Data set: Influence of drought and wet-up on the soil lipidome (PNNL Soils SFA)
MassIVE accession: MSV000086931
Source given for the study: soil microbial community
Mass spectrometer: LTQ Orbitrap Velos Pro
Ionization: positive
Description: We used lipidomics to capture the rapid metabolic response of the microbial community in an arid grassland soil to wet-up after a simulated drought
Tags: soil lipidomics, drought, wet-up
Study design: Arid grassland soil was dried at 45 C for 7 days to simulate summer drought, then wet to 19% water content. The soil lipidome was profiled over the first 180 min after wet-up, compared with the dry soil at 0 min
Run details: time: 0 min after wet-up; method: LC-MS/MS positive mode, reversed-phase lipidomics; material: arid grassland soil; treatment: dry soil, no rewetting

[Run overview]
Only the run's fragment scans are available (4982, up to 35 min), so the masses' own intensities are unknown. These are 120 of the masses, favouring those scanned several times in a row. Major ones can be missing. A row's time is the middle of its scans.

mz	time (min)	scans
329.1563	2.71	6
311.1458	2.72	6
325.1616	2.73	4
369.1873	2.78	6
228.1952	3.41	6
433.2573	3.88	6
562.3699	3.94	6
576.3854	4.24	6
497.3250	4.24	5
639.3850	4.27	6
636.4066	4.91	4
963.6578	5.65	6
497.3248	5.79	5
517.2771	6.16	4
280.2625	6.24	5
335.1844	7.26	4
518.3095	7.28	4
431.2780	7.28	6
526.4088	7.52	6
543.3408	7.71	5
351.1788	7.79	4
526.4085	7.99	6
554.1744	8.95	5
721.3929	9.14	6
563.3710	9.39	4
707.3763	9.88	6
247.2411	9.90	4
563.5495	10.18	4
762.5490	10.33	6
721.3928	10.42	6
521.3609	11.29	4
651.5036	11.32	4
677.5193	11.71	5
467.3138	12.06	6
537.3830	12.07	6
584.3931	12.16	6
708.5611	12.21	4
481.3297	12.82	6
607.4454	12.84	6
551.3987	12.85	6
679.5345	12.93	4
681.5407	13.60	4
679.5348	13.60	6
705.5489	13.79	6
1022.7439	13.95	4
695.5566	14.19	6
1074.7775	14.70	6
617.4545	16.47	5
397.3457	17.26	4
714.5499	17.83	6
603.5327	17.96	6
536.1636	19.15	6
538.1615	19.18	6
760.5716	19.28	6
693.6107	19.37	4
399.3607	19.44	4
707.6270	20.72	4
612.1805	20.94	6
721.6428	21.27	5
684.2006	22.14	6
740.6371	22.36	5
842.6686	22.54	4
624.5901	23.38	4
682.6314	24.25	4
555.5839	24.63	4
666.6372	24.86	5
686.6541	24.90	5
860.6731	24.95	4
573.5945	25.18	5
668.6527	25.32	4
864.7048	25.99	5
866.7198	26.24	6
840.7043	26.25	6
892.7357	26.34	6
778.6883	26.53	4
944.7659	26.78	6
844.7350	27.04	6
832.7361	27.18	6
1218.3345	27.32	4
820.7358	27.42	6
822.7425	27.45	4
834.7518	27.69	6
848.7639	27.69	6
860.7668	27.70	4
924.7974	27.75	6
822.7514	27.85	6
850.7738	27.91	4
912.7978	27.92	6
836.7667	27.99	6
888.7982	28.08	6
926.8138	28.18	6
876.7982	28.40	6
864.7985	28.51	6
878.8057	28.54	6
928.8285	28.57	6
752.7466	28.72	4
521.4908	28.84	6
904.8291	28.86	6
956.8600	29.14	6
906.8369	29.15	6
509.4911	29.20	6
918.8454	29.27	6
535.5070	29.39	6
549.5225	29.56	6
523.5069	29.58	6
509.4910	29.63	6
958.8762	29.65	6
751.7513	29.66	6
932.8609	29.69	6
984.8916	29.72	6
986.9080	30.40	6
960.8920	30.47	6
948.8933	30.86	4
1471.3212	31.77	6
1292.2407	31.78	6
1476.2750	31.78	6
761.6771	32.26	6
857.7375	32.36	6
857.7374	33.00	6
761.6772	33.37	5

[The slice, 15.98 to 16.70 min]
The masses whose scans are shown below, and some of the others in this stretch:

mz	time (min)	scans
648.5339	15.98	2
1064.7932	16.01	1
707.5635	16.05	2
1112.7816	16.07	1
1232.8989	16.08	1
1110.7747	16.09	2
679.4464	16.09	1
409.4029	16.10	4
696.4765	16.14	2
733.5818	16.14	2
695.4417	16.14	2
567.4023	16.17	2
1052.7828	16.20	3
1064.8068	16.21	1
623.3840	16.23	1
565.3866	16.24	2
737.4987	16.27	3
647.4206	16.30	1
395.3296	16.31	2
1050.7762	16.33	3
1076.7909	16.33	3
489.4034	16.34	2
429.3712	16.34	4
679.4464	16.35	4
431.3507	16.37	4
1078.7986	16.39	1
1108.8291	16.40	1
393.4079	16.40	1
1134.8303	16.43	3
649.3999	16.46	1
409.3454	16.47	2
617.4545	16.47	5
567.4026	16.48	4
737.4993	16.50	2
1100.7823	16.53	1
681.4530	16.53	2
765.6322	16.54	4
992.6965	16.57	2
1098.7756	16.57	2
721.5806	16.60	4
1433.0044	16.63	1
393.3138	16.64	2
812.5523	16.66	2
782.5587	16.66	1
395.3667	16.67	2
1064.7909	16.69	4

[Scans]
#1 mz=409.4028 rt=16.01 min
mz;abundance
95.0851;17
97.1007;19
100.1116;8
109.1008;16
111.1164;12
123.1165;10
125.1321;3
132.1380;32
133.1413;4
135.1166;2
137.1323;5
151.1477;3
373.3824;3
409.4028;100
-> Likely formula C27H52O2 ([M+H]+, ion C27H53O2+). Confidence 0.78.
Peaks:
409.4028 C27H53O2+ (precursor)
373.3824 C27H49+
151.1477 C11H19+
137.1323 C10H17+
135.1166 C10H15+
125.1321 C9H17+
123.1165 C9H15+
111.1164 C8H15+
109.1008 C8H13+
97.1007 C7H13+
95.0851 C7H11+

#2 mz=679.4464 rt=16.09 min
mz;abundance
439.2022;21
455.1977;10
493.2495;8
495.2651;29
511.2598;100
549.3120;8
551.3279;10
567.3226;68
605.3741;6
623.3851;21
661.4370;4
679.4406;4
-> Tentative composition C42H64O5P+. Confidence 0.53.
Peaks:
679.4406 C42H64O5P+ (precursor)
661.4370 C42H62O4P+
623.3851 C38H56O5P+
605.3741 C38H54O4P+
567.3226 C34H48O5P+
551.3279 C34H48O4P+
549.3120 C34H46O4P+
511.2598 C30H40O5P+
495.2651 C30H40O4P+
493.2495 C30H38O4P+
455.1977 C26H32O5P+
439.2022 C26H32O4P+
Possible structures for C42H63O5P [M+H]+ (probability):
CC(C)(C)c1ccc(OP(=O)(Oc2ccc(C(C)(C)C)cc2C(C)(C)C)Oc2ccc(C(C)(C)CO)cc2C(C)(C)C)c(C(C)(C)C)c1 (in silico): 0.14
other: 0.86

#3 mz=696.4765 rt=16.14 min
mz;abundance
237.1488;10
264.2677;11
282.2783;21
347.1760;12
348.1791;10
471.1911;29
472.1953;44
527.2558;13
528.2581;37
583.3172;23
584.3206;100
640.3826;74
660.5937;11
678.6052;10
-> No formula scored well. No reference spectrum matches.

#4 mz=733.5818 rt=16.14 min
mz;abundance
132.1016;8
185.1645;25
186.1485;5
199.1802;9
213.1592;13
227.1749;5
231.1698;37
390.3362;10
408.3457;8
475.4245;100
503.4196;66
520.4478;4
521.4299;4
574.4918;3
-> Candidate ion formulas, none certain: C40H82N2O7P+, score 0.67. If right, neutral C40H81N2O7P, [M+H]+. Assuming C40H82N2O7P+: peaks explained: 521.4299 C29H62O5P+, 503.4196 C29H60O4P+, 475.4245 C28H60O3P+, 408.3457 C25H46NO3+, 390.3362 C25H44NO2+, 231.1698 C11H23N2O3+, 227.1749 C12H23N2O2+, 213.1592 C11H21N2O2+, 199.1802 C11H23N2O+, 186.1485 C10H20NO2+, 185.1645 C10H21N2O+, 132.1016 C6H14NO2+. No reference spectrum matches.

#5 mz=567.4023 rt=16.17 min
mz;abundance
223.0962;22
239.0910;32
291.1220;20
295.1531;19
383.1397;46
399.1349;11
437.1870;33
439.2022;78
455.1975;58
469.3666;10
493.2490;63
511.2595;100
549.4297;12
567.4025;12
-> Likely formula C36H54O5 ([M+H]+, ion C36H55O5+). Some main peaks are unassigned, so the spectrum may be mixed.

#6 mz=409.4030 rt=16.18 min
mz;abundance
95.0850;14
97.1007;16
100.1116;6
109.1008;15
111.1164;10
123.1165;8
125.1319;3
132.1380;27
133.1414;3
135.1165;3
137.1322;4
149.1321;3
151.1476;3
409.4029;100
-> Likely formula C27H52O2 ([M+H]+, ion C27H53O2+). Confidence 0.78.
Peaks:
409.4029 C27H53O2+ (precursor)
151.1476 C11H19+
149.1321 C11H17+
137.1322 C10H17+
135.1165 C10H15+
125.1319 C9H17+
123.1165 C9H15+
111.1164 C8H15+
109.1008 C8H13+
97.1007 C7H13+
95.0850 C7H11+

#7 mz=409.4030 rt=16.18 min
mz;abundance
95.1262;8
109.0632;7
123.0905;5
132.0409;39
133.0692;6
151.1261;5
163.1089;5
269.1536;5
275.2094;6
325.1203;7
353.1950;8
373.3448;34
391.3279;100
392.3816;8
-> Tentative composition C27H53O2+. A better scan would help confirm this. Some main peaks are unassigned, so the spectrum may be mixed.

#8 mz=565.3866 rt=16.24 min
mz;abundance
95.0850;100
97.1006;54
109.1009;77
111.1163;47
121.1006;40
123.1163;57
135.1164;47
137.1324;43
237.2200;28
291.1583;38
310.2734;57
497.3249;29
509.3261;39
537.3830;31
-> Likely formula C36H52O5 ([M+H]+, ion C36H53O5+). Confidence 0.75.
Peaks:
509.3261 C32H45O5+
497.3249 C31H45O5+
291.1583 C17H23O4+
237.2200 C16H29O+
137.1324 C10H17+
135.1164 C10H15+
123.1163 C9H15+
121.1006 C9H13+
111.1163 C8H15+
109.1009 C8H13+
97.1006 C7H13+
95.0850 C7H11+

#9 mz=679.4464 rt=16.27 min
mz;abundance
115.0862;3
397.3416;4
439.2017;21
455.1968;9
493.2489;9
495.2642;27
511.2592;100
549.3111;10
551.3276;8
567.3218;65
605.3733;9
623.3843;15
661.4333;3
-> Tentative composition C42H64O5P+. Confidence 0.53.
Peaks:
623.3843 C38H56O5P+
605.3733 C38H54O4P+
567.3218 C34H48O5P+
551.3276 C34H48O4P+
549.3111 C34H46O4P+
511.2592 C30H40O5P+
495.2642 C30H40O4P+
493.2489 C30H38O4P+
455.1968 C26H32O5P+
439.2017 C26H32O4P+
Possible structures for C42H63O5P [M+H]+ (probability):
CC(C)(C)c1ccc(OP(=O)(Oc2ccc(C(C)(C)C)cc2C(C)(C)C)Oc2ccc(C(C)(C)CO)cc2C(C)(C)C)c(C(C)(C)C)c1 (in silico): 0.14
other: 0.86

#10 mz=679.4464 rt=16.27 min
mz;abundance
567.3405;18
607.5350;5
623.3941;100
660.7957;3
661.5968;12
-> Tentative composition C42H64O5P+. A better scan would help confirm this. Some main peaks are unassigned, so the spectrum may be mixed.

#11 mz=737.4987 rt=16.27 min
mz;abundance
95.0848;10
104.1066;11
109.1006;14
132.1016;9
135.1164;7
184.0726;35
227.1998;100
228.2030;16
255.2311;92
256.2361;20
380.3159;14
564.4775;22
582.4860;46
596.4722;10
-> Low-mass fragments fit 135.1164 C10H15+, 132.1016 C6H14NO2+, 109.1006 C8H13+, 104.1066 C5H14NO+, 95.0848 C7H11+. No formula scored well. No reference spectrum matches.

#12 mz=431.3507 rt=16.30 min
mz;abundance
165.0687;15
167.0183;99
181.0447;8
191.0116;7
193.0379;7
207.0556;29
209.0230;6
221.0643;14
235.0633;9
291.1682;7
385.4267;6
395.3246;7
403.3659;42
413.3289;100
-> Ion formula C28H47O3+; adduct and structure open. A better scan would help confirm this. Some main peaks are unassigned, so the spectrum may be mixed.

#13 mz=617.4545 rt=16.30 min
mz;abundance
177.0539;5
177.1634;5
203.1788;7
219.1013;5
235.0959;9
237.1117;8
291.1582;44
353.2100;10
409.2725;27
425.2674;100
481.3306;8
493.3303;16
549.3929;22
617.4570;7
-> Losses from the precursor: C5H8 to 549.3929. Candidate ion formulas, none certain: C41H61O4+, score 0.89. If right, neutral C41H60O4, [M+H]+. Assuming C41H61O4+: assigned ions: 549.3929 C36H53O4+, 493.3303 C32H45O4+, 481.3306 C31H45O4+, 425.2674 C27H37O4+, 409.2725 C27H37O3+, 353.2100 C23H29O3+, 291.1582 C17H23O4+, 237.1117 C13H17O4+, 235.0959 C13H15O4+, 219.1013 C13H15O3+, 203.1788 C15H23+, 177.1634 C13H21+, 177.0539 C10H9O3+. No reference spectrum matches.

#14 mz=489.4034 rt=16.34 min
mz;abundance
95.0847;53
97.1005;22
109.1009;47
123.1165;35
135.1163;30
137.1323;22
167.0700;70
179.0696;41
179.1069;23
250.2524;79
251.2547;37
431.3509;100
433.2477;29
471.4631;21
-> Tentative composition C30H53N2O3+. A better scan would help confirm this. Confidence 0.74.
Peaks:
431.3509 C28H47O3+
250.2524 C17H32N+
179.1069 C11H15O2+
179.0696 C10H11O3+
167.0700 C9H11O3+
137.1323 C10H17+
135.1163 C10H15+
123.1165 C9H15+
109.1009 C8H13+
97.1005 C7H13+
95.0847 C7H11+

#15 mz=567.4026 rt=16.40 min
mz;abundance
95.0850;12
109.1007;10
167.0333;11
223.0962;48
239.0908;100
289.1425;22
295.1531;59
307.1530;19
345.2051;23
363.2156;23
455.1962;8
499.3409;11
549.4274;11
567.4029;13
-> [M+H]+ of C36H54O5; a weak lead is Furoadhyperforin B, CCC(C)C(=O)C12C(=O)C3=C(OC(C(C)(C)O)C3)C(CC=C(C)C)(CC(CC=C(C)C)C1(C)CCC=C(C)C)C2=O or something close to it. Confidence 0.52. Class: Prenol lipids.
Peaks:
567.4029 C36H55O5+ (precursor)
499.3409 C31H47O5+
363.2156 C21H31O5+
345.2051 C21H29O4+
307.1530 C17H23O5+
295.1531 C16H23O5+
289.1425 C17H21O4+
239.0908 C12H15O5+
223.0962 C12H15O4+
167.0333 C8H7O4+
109.1007 C8H13+
95.0850 C7H11+

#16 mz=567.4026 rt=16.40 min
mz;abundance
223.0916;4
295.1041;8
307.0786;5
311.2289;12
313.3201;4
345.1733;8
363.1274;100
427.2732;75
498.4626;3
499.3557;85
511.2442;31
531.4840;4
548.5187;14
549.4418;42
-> Ion formula C36H55O5+; adduct and structure open. A better scan would help confirm this. Some main peaks are unassigned, so the spectrum may be mixed.

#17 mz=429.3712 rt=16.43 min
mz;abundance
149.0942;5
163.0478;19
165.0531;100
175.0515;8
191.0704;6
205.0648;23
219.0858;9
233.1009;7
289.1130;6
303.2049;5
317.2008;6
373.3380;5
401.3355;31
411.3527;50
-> Ion formula C29H49O2+; adduct and structure open. A better scan would help confirm this. Some main peaks are unassigned, so the spectrum may be mixed.

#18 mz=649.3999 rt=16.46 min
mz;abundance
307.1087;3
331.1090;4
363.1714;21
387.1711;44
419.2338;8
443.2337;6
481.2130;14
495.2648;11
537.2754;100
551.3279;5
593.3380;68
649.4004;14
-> Losses from the precursor: C4H8 to 593.3380. Candidate ion formulas, none certain: C40H58O5P+, score 0.33; C30H57N4O11+, score 0.11. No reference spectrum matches.

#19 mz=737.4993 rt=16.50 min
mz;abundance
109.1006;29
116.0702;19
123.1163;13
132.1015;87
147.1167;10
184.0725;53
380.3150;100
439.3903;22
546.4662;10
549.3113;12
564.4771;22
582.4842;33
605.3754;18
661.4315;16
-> Low-mass fragments fit 147.1167 C11H15+, 132.1015 C6H14NO2+, 123.1163 C9H15+, 116.0702 C5H10NO2+, 109.1006 C8H13+. No formula scored well. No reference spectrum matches.

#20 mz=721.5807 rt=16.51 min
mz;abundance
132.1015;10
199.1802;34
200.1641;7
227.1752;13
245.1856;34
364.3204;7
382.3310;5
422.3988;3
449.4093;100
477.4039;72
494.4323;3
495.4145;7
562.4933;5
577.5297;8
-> Low-mass fragments fit 132.1015 C6H14NO2+. Candidate ion formulas, none certain: C41H77N4O6+, score 0.13. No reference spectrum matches.

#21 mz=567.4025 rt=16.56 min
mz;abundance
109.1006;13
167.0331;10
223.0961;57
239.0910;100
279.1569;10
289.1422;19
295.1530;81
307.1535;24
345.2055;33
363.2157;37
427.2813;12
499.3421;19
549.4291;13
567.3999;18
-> [M+H]+ of C36H54O5; a weak lead is Furoadhyperforin B, CCC(C)C(=O)C12C(=O)C3=C(OC(C(C)(C)O)C3)C(CC=C(C)C)(CC(CC=C(C)C)C1(C)CCC=C(C)C)C2=O or something close to it. Confidence 0.52.
Peaks:
567.3999 C36H55O5+ (precursor)
499.3421 C31H47O5+
427.2813 C27H39O4+
363.2157 C21H31O5+
345.2055 C21H29O4+
307.1535 C17H23O5+
295.1530 C16H23O5+
289.1422 C17H21O4+
239.0910 C12H15O5+
223.0961 C12H15O4+
167.0331 C8H7O4+
109.1006 C8H13+

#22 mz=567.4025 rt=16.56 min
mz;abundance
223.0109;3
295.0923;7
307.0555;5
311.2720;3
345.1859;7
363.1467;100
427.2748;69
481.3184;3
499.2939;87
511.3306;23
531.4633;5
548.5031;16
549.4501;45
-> Ion formula C36H55O5+; adduct and structure open. A better scan would help confirm this. Some main peaks are unassigned, so the spectrum may be mixed.

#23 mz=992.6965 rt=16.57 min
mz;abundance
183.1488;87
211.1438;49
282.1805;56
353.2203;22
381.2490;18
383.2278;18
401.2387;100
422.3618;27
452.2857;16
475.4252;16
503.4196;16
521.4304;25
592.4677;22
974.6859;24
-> Tentative composition C52H94N7O11+. Confidence 0.55.
Peaks:
974.6859 C52H92N7O10+
503.4196 C31H55N2O3+
475.4252 C30H55N2O2+
422.3618 C26H48NO3+
401.2387 C18H33N4O6+
381.2490 C19H33N4O4+
353.2203 C22H29N2O2+
282.1805 C14H24N3O3+
211.1438 C11H19N2O2+
183.1488 C10H19N2O+

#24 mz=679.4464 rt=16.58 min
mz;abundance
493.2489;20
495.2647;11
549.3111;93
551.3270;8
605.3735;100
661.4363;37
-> Losses from the precursor: H2O to 661.4363. Candidate ion formulas, none certain: C42H64O5P+, score 0.48; C49H59O2+, score 0.28; C32H63N4O11+, score 0.19. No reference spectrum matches.

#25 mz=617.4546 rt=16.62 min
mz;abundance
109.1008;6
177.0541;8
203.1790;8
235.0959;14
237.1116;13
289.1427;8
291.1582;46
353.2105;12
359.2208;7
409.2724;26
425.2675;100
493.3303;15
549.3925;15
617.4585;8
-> Losses from the precursor: C5H8 to 549.3925. Candidate ion formulas, none certain: C41H61O4+, score 0.89. If right, neutral C41H60O4, [M+H]+. Assuming C41H61O4+: assigned product ions: 549.3925 C36H53O4+, 493.3303 C32H45O4+, 425.2675 C27H37O4+, 409.2724 C27H37O3+, 359.2208 C22H31O4+, 353.2105 C23H29O3+, 291.1582 C17H23O4+, 289.1427 C17H21O4+, 237.1116 C13H17O4+, 235.0959 C13H15O4+, 203.1790 C15H23+, 177.0541 C10H9O3+, 109.1008 C8H13+. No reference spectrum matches.

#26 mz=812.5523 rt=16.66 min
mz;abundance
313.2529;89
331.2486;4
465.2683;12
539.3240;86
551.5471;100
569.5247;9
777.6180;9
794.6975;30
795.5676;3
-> Ion formula C41H82NO12S+; adduct and structure open. Confidence 0.98. Class: Glycerolipids. A better scan would help confirm this.
Peaks:
539.3240 C26H51O9S+
465.2683 C22H41O10+
313.2529 C22H33O+

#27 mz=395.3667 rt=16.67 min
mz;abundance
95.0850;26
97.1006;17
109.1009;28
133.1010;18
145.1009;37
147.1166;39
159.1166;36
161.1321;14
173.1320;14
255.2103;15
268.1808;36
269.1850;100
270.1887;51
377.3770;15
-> Low-mass fragments fit 173.1320 C13H17+, 161.1321 C12H17+, 159.1166 C12H15+, 147.1166 C11H15+, 145.1009 C11H13+, 133.1010 C10H13+, 109.1009 C8H13+, 97.1006 C7H13+, 95.0850 C7H11+. No formula scored well. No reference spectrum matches.

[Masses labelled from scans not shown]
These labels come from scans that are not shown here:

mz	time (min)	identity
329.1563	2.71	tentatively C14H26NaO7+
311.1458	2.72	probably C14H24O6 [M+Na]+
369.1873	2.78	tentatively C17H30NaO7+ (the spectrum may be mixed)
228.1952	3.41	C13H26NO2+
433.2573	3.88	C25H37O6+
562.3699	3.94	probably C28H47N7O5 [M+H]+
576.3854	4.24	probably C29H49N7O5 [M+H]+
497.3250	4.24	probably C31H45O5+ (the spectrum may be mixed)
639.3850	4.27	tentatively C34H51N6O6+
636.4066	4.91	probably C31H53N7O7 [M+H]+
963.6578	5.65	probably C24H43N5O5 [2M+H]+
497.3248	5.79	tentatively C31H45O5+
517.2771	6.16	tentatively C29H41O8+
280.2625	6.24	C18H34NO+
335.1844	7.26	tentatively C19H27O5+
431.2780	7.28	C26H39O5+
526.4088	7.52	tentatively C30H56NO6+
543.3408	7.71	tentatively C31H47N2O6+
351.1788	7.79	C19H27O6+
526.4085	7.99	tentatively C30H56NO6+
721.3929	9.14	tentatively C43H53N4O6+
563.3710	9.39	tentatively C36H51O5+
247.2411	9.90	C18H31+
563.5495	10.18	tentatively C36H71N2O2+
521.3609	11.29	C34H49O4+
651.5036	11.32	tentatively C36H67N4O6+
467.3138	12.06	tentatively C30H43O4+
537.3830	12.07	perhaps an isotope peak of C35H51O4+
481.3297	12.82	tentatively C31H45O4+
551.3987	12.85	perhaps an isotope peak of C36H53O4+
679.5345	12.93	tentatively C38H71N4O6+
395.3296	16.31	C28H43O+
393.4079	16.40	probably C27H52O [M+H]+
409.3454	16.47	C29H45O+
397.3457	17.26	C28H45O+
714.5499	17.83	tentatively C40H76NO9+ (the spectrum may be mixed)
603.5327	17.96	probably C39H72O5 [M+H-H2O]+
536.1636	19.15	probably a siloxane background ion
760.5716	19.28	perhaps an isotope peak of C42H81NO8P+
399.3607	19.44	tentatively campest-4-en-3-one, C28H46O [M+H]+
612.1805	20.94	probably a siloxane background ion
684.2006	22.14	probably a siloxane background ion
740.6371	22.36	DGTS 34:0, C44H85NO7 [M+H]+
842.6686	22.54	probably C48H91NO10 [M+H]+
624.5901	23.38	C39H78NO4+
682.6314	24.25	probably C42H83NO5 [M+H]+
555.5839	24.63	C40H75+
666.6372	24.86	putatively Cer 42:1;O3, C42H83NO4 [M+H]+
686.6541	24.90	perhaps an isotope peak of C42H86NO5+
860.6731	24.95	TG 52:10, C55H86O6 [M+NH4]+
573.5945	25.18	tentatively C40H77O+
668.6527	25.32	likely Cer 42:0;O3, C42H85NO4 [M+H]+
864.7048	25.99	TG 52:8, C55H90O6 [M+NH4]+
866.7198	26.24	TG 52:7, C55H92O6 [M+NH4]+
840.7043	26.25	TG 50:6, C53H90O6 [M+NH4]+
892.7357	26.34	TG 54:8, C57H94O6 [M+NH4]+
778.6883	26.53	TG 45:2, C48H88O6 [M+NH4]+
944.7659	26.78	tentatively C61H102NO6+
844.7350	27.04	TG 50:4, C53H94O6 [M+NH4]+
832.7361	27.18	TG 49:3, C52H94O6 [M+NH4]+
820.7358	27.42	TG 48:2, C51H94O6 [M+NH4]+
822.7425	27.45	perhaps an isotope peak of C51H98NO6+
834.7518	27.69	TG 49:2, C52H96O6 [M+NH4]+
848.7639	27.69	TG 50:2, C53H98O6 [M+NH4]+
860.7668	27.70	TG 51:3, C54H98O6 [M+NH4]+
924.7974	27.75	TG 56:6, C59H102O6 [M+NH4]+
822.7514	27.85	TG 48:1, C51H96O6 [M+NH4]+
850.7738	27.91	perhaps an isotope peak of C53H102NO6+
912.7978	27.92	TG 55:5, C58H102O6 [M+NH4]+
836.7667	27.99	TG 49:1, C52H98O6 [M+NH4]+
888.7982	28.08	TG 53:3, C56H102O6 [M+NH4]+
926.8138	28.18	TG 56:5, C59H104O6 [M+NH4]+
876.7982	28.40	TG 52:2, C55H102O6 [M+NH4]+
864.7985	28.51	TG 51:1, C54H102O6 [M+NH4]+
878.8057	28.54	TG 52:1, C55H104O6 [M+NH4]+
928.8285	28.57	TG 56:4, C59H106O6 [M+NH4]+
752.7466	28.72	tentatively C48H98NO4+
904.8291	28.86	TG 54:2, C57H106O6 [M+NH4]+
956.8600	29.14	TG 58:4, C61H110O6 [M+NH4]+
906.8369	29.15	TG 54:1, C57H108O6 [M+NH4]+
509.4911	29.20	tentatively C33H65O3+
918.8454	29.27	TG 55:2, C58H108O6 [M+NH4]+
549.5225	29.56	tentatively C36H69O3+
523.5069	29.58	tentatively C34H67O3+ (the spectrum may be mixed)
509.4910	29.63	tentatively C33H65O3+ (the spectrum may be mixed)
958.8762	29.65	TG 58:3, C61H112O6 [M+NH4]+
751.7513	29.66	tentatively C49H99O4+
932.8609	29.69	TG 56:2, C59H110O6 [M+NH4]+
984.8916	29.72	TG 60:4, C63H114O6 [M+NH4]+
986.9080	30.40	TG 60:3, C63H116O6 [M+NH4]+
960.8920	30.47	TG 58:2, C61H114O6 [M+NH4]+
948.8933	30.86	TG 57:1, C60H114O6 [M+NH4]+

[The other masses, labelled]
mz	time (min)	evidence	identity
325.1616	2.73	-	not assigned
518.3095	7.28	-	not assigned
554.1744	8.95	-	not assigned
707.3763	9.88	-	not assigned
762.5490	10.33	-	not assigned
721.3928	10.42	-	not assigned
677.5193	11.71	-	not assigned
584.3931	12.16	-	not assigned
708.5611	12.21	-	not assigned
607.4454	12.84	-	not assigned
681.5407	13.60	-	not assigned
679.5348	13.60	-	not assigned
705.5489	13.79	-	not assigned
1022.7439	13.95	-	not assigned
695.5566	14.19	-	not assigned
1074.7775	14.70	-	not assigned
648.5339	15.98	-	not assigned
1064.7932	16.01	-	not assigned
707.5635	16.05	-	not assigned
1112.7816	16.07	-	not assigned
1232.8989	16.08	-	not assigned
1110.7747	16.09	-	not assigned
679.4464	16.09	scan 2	tentatively C42H64O5P+
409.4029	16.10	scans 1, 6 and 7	probably C27H52O2 [M+H]+
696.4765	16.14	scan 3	not assigned
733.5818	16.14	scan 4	not assigned
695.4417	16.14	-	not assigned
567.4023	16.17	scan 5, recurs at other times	probably C36H54O5 [M+H]+ (the spectrum may be mixed) (perhaps background, or a peak's tail)
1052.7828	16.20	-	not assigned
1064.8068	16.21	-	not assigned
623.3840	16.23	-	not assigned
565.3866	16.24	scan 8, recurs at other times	probably C36H52O5 [M+H]+ (perhaps background, or a peak's tail)
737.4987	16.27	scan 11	not assigned
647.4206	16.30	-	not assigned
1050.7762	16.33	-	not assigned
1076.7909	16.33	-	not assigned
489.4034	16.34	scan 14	tentatively C30H53N2O3+
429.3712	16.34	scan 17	probably C29H49O2+ (the spectrum may be mixed)
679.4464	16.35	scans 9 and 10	tentatively C42H64O5P+
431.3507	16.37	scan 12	probably C28H47O3+ (the spectrum may be mixed)
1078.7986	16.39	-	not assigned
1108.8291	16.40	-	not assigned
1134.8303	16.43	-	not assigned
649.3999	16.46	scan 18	not assigned
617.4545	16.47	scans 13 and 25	not assigned
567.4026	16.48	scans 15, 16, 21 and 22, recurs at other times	tentatively Furoadhyperforin B or an isomer, C36H54O5 [M+H]+ (perhaps background, or a peak's tail)
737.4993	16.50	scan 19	not assigned
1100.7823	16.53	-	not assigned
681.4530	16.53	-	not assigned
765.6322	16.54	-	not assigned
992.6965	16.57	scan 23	tentatively C52H94N7O11+
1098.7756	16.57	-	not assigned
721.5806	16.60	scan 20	not assigned
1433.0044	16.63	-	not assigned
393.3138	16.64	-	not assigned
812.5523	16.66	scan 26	probably C41H82NO12S+
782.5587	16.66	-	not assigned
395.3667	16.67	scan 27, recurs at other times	not assigned (perhaps background, or a peak's tail)
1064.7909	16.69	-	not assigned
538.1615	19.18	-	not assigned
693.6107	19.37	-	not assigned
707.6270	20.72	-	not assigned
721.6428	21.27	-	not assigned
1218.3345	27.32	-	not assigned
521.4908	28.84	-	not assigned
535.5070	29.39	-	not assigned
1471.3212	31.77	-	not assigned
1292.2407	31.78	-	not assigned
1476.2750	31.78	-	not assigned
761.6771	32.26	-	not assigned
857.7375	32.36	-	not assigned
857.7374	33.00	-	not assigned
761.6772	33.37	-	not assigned